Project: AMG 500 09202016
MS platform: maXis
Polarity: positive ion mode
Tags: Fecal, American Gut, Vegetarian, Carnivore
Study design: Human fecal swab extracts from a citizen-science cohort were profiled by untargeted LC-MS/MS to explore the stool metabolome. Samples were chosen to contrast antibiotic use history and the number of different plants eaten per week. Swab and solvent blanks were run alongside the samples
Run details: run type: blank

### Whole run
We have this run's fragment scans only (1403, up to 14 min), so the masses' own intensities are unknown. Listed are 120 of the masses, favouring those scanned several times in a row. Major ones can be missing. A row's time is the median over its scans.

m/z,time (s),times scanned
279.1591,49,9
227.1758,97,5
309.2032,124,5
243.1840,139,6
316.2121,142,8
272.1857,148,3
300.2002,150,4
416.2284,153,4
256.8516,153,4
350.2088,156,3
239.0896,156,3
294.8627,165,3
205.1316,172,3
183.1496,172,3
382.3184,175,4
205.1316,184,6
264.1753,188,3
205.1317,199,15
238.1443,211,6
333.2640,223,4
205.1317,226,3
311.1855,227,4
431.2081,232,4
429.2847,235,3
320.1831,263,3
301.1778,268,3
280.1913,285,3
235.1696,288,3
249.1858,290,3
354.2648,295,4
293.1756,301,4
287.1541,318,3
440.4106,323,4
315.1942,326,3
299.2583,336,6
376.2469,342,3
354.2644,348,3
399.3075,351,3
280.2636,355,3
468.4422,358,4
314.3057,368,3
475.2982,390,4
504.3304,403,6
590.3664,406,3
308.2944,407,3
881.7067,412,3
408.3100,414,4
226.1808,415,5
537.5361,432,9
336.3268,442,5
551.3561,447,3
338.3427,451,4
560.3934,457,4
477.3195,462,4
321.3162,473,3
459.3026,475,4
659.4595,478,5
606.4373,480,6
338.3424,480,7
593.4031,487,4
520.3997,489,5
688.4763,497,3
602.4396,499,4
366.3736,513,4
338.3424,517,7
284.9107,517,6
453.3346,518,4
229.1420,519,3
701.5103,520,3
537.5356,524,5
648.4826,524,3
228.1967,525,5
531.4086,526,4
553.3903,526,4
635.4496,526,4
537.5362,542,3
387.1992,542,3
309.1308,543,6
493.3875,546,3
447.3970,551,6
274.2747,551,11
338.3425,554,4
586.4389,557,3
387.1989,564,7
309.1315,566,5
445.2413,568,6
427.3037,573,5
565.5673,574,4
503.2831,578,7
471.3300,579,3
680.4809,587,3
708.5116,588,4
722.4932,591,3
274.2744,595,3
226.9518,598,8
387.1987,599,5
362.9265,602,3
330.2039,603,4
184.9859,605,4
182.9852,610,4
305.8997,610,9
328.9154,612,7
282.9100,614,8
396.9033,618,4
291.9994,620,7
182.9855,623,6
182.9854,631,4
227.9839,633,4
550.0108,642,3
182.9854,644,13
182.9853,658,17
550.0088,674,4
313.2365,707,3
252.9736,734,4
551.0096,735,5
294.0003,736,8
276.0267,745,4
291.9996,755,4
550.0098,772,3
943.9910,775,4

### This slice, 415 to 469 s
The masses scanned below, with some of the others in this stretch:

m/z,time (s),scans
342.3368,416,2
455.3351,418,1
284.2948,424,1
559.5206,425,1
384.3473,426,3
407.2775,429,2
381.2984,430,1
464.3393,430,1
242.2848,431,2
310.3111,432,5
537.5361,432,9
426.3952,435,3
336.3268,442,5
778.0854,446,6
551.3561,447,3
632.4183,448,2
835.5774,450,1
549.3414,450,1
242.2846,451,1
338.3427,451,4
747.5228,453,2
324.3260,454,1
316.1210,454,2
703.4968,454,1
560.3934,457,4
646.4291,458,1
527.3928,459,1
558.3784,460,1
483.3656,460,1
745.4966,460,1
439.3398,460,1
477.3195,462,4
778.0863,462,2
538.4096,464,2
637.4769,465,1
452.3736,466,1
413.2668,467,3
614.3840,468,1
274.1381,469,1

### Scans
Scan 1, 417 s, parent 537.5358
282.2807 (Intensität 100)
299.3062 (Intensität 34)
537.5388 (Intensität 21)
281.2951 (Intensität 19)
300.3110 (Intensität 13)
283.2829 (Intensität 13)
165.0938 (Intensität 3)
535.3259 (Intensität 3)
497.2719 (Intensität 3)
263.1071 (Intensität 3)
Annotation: Tentative composition C34H69N2O2+. The call may need more than this one scan.

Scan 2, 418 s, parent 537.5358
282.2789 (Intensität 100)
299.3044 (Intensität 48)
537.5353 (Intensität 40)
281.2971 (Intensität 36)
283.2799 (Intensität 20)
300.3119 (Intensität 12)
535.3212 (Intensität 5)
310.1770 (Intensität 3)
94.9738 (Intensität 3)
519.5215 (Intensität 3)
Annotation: Tentative composition C34H69N2O2+. The call may need more than this one scan. (p = 0.76).
Structure candidates for C34H68N2O2 [M+H]+, most likely first: N-[2-(hexadecanoylamino)ethyl]hexadecanamide, CCCCCCCCCCCCCCCC(=O)NCCNC(=O)CCCCCCCCCCCCCCC, p=48% | not listed, p=52%
Annotated peaks: 537.5353 precursor | 299.3044 C18H39N2O+ | 282.2789 C18H36NO+

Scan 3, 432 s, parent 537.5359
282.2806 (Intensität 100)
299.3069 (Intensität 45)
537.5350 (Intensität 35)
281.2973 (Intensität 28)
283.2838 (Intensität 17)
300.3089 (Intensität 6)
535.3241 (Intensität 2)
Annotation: Tentative composition C34H69N2O2+. The call may need more than this one scan. (p = 0.72).
Structure candidates for C34H68N2O2 [M+H]+, most likely first: N-[2-(hexadecanoylamino)ethyl]hexadecanamide, CCCCCCCCCCCCCCCC(=O)NCCNC(=O)CCCCCCCCCCCCCCC, p=42% | not listed, p=58%
Annotated peaks: 537.5350 precursor | 299.3069 C18H39N2O+ | 282.2806 C18H36NO+

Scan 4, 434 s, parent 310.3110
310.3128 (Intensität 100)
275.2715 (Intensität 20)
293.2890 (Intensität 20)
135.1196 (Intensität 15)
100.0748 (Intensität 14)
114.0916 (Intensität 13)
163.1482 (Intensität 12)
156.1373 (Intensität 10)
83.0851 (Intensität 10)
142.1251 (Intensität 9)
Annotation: Fragments with one fitting formula: 114.0916 C6H12NO+, 83.0851 C6H11+.

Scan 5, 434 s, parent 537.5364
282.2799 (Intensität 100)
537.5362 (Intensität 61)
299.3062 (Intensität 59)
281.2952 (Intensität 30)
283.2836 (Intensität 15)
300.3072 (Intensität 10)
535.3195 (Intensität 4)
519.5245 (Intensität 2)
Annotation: Tentatively N-[2-(hexadecanoylamino)ethyl]hexadecanamide, CCCCCCCCCCCCCCCC(=O)NCCNC(=O)CCCCCCCCCCCCCCC or a related isomer (C34H68N2O2, [M+H]+). (p = 0.68). Class: Fatty Acyls.
Annotated peaks: 537.5362 precursor | 299.3062 C18H39N2O+ | 282.2799 C18H36NO+ | 281.2952 C18H37N2+

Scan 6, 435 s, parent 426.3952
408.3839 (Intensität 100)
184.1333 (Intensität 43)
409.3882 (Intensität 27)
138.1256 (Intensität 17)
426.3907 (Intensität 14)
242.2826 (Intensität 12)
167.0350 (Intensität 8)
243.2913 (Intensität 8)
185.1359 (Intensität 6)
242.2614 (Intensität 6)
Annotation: Tentative composition C26H52NO3+. A better scan would help confirm this. (p = 0.79).
Annotated peaks: 426.3907 precursor | 408.3839 C26H50NO2+ (loss of H2O) | 242.2826 C16H36N+ | 184.1333 C10H18NO2+

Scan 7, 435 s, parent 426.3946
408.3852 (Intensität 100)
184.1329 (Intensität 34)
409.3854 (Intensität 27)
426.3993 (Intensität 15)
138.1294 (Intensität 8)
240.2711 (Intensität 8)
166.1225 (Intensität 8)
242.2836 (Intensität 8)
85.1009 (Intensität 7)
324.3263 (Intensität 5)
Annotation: C26H52NO3+; most likely C26H51NO3 as [M+H]+. No structure assigned. (p = 0.95).
Structure candidates for C26H51NO3 [M+H]+, most likely first: CCCCCCCCCCCCCCCCNC(=O)CCCCCCCCC(=O)O (in silico), p=18% | not listed, p=82%
Annotated peaks: 408.3852 C26H50NO2+ (loss of H2O) | 324.3263 C21H42NO+ | 242.2836 C16H36N+ | 184.1329 C10H18NO2+ | 166.1225 C10H16NO+ | 85.1009 C6H13+

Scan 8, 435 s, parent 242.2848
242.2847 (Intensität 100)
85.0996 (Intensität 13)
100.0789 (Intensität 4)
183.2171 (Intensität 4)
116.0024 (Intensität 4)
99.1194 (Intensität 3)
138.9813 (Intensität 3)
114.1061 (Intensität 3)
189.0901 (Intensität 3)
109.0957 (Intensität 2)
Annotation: Ion formula C16H36N+; adduct and structure open.

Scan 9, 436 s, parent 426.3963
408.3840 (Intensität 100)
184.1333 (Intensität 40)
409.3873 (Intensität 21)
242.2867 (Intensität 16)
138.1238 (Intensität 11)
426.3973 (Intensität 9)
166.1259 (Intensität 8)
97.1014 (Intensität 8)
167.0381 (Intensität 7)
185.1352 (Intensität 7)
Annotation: Tentative composition C26H52NO3+. A better scan would help confirm this. (p = 0.74).
Annotated peaks: 426.3973 precursor | 408.3840 C26H50NO2+ (loss of H2O) | 184.1333 C10H18NO2+ | 97.1014 C7H13+

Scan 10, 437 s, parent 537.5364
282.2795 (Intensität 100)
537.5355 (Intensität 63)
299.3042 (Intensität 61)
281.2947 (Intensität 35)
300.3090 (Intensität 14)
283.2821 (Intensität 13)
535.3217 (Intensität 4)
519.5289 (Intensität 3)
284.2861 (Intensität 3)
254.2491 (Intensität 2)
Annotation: Tentatively N-[2-(hexadecanoylamino)ethyl]hexadecanamide, CCCCCCCCCCCCCCCC(=O)NCCNC(=O)CCCCCCCCCCCCCCC or a related isomer (C34H68N2O2, [M+H]+). (p = 0.68). Class: Fatty Acyls.
Annotated peaks: 537.5355 precursor | 299.3042 C18H39N2O+ | 282.2795 C18H36NO+ | 281.2947 C18H37N2+

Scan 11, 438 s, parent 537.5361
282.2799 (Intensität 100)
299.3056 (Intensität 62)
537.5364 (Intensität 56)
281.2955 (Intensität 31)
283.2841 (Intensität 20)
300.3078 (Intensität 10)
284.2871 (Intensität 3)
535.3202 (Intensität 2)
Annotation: Tentatively N-[2-(hexadecanoylamino)ethyl]hexadecanamide, CCCCCCCCCCCCCCCC(=O)NCCNC(=O)CCCCCCCCCCCCCCC or a related isomer (C34H68N2O2, [M+H]+). (p = 0.68).
Annotated peaks: 537.5364 precursor | 299.3056 C18H39N2O+ | 282.2799 C18H36NO+ | 281.2955 C18H37N2+

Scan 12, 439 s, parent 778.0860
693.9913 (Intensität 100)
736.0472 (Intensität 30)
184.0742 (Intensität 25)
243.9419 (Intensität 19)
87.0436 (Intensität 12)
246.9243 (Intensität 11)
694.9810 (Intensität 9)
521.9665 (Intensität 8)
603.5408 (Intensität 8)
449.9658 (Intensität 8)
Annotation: Fragments with one fitting formula: 87.0436 C4H7O2+.

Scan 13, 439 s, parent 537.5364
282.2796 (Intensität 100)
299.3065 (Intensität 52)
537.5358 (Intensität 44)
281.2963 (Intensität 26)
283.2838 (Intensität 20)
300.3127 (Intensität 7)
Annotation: Tentatively N-[2-(hexadecanoylamino)ethyl]hexadecanamide, CCCCCCCCCCCCCCCC(=O)NCCNC(=O)CCCCCCCCCCCCCCC or a related isomer (C34H68N2O2, [M+H]+). (p = 0.68). Class: Fatty Acyls.
Annotated peaks: 537.5358 precursor | 299.3065 C18H39N2O+ | 282.2796 C18H36NO+ | 281.2963 C18H37N2+

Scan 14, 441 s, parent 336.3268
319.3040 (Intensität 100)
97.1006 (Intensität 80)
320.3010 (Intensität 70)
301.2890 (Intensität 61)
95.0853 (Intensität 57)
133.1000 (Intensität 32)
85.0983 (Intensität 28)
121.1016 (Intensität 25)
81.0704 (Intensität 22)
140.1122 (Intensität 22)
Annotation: Neutral losses: H2O + NH3 to 301.2890. Fragments with one fitting formula: 121.1016 C9H13+, 97.1006 C7H13+, 95.0853 C7H11+, 81.0704 C6H9+.

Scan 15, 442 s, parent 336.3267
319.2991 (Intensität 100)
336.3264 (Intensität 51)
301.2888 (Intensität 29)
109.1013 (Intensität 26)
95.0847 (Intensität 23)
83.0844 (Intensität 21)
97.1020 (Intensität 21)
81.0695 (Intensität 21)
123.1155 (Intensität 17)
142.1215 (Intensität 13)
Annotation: A weak lead: FA 22:2 amide, C22H41NO, [M+H]+. (p = 0.74).
Annotated peaks: 336.3264 precursor | 319.2991 C22H39O+ (loss of NH3) | 301.2888 C22H37+ (loss of H2O + NH3) | 142.1215 C8H16NO+ | 109.1013 C8H13+ | 97.1020 C7H13+ | 95.0847 C7H11+ | 83.0844 C6H11+ | 81.0695 C6H9+

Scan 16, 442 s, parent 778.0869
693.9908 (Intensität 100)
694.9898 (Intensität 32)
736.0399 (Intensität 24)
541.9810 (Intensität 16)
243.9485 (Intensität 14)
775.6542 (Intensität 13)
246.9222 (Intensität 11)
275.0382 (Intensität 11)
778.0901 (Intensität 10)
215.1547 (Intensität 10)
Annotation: Neutral losses: C3H6 to 736.0399.

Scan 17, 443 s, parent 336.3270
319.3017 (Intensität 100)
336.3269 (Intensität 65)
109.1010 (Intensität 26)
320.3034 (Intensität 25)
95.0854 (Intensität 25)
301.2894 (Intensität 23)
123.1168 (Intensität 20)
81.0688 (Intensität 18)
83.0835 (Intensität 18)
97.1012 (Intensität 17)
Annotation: Ion formula C22H42NO+; adduct and structure open. (p = 0.98).
Annotated peaks: 336.3269 precursor | 301.2894 C22H37+ (loss of H2O + NH3) | 123.1168 C9H15+ | 109.1010 C8H13+ | 97.1012 C7H13+ | 95.0854 C7H11+ | 81.0688 C6H9+

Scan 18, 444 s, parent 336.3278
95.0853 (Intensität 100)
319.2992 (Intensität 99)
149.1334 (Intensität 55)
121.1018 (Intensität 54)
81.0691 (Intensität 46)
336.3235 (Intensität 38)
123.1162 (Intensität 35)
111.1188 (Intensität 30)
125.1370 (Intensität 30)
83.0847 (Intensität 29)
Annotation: A weak lead: FA 22:2 amide, C22H41NO, [M+H]+. (p = 0.58).
Annotated peaks: 336.3235 precursor | 319.2992 C22H39O+ (loss of NH3) | 123.1162 C9H15+ | 121.1018 C9H13+ | 95.0853 C7H11+ | 83.0847 C6H11+ | 81.0691 C6H9+

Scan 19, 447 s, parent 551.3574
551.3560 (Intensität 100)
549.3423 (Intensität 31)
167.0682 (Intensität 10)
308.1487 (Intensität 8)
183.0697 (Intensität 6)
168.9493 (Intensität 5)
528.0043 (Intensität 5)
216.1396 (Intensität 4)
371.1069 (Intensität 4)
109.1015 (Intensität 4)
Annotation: Fragments with one fitting formula: 109.1015 C8H13+.

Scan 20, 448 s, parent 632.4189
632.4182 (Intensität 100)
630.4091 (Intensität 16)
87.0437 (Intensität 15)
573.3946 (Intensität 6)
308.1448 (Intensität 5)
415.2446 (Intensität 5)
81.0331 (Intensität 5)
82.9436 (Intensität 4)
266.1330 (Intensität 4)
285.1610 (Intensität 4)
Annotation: Fragments with one fitting formula: 87.0437 C4H7O2+.

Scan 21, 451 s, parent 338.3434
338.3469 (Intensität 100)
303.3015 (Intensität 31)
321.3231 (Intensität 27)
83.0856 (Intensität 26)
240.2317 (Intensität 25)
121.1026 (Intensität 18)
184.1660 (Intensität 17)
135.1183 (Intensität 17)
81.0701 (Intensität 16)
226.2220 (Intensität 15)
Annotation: Fragments with one fitting formula: 83.0856 C6H11+, 81.0701 C6H9+.

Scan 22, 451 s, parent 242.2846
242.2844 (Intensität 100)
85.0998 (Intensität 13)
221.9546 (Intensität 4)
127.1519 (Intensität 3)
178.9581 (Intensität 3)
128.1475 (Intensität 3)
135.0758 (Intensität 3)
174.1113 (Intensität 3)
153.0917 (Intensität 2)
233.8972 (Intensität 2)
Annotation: Ion formula C16H36N+; adduct and structure open.

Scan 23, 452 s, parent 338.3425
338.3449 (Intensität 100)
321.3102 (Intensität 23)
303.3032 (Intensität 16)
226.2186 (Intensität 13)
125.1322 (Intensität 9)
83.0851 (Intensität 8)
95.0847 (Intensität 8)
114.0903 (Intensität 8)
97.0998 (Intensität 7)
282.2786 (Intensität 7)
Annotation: Neutral losses: C4H8 to 282.2786. Fragments with one fitting formula: 125.1322 C9H17+, 95.0847 C7H11+, 83.0851 C6H11+.

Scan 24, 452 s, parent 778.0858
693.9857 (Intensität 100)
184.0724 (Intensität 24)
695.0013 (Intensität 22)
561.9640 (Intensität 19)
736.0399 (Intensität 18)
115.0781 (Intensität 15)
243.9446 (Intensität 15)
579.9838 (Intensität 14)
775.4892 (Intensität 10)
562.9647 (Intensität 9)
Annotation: Neutral losses: C3H6 to 736.0399.

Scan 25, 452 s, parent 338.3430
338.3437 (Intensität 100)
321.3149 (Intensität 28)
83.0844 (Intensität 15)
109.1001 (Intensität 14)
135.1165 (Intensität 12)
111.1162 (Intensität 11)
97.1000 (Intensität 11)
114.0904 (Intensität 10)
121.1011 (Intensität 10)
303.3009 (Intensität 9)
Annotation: A weak lead: FA 22:1 amide, C22H43NO, [M+H]+. (p = 0.52).
Annotated peaks: 338.3437 precursor | 321.3149 C22H41O+ (loss of NH3) | 135.1165 C10H15+ | 121.1011 C9H13+ | 114.0904 C6H12NO+ | 111.1162 C8H15+ | 109.1001 C8H13+ | 97.1000 C7H13+ | 83.0844 C6H11+

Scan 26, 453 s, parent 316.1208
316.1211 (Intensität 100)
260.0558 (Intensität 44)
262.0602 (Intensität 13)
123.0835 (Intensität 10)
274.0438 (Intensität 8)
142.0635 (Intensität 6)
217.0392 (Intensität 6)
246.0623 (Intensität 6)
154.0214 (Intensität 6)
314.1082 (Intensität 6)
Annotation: Tentative composition C17H19ClN3O+. A better scan would help confirm this.

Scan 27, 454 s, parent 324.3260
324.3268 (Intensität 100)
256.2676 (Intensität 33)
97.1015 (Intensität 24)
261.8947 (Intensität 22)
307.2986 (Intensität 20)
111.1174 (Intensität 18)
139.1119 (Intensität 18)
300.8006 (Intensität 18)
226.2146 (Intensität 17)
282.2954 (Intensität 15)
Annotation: Tentative composition C21H42NO+. A better scan would help confirm this.

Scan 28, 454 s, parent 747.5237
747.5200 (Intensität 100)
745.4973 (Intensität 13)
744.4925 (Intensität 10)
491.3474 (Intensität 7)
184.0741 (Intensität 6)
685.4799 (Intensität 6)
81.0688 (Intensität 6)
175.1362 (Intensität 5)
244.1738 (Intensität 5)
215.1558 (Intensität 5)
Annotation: Unassigned.

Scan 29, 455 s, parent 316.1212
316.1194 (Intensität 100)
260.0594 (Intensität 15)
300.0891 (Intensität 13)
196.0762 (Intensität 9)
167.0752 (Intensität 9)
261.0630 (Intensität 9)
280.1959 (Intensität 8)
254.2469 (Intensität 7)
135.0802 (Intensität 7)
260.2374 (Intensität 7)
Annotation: Tentative composition C17H19ClN3O+.

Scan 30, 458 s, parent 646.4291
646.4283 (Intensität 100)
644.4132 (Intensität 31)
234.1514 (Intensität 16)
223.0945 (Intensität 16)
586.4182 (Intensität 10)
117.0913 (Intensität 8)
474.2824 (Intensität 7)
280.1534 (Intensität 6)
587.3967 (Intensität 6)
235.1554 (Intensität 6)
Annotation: Fragments with one fitting formula: 117.0913 C6H13O2+.

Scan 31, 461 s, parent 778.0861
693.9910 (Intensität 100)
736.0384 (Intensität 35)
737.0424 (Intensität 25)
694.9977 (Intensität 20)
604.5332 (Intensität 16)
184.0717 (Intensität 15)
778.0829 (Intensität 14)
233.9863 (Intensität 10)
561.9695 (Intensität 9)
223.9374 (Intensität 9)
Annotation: Neutral losses: C3H6 to 736.0384.

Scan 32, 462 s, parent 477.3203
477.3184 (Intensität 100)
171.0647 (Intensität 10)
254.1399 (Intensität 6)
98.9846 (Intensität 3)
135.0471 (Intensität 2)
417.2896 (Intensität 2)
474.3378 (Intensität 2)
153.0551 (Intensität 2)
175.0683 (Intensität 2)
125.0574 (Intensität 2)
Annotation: Fragments with one fitting formula: 153.0551 C8H9O3+.

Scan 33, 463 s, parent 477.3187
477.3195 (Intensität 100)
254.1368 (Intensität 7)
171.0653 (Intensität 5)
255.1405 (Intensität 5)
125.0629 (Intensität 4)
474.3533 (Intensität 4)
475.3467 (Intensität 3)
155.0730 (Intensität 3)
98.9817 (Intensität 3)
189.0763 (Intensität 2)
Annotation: No confident match or formula.

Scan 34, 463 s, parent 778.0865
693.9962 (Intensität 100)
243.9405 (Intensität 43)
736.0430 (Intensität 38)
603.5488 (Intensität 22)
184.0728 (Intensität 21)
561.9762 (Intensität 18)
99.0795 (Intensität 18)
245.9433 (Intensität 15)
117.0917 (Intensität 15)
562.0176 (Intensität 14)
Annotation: Fragments with one fitting formula: 117.0917 C6H13O2+.

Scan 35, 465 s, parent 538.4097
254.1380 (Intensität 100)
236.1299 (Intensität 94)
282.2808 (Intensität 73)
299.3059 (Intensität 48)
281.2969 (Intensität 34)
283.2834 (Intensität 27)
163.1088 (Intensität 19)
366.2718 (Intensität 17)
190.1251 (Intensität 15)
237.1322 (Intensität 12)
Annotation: Not annotated.

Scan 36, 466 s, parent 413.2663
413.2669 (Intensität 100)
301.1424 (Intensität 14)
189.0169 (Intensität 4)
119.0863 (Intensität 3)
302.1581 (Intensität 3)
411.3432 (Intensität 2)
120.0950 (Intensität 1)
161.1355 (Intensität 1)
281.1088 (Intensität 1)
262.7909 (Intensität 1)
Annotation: Tentatively Diisooctyl phthalate, CC(C)CCCCCOC(=O)c1ccccc1C(=O)OCCCCCC(C)C or a related isomer (C24H38O4, [M+Na]+). (p = 0.63). Class: Benzene and substituted derivatives.
Annotated peaks: 413.2669 precursor | 301.1424 C16H22NaO4+ | 119.0863 C9H11+

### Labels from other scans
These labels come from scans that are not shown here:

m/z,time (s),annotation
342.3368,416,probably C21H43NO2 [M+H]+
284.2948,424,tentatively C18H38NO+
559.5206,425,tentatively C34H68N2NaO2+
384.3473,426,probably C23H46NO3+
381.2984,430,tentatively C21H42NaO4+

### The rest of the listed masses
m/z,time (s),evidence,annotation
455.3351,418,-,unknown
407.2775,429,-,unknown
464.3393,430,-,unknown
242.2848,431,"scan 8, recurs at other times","probably C16H36N+ (perhaps background, or a peak's tail)"
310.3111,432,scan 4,unknown
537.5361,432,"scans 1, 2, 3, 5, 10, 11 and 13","tentatively N-[2-(hexadecanoylamino)ethyl]hexadecanamide or an isomer, C34H68N2O2 [M+H]+, usually a lab contaminant"
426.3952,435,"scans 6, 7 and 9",probably C26H51NO3 [M+H]+
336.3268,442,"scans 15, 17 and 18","tentatively FA 22:2 amide, C22H41NO [M+H]+, usually a lab contaminant"
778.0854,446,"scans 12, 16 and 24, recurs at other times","unknown (perhaps background, or a peak's tail)"
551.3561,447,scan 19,unknown
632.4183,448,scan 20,unknown
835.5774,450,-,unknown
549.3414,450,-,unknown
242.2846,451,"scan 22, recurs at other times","probably C16H36N+ (perhaps background, or a peak's tail)"
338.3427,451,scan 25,"tentatively FA 22:1 amide, C22H43NO [M+H]+, usually a lab contaminant"
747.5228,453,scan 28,unknown
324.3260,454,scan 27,tentatively C21H42NO+
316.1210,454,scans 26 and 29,tentatively C17H19ClN3O+
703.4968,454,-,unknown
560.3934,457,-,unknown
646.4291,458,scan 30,unknown
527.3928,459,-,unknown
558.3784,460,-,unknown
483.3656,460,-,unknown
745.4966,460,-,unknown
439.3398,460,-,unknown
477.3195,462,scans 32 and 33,unknown
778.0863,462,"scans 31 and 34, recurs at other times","unknown (perhaps background, or a peak's tail)"
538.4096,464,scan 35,unknown
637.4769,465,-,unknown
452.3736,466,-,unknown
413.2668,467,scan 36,"tentatively Diisooctyl phthalate or an isomer, C24H38O4 [M+Na]+, usually a lab contaminant"
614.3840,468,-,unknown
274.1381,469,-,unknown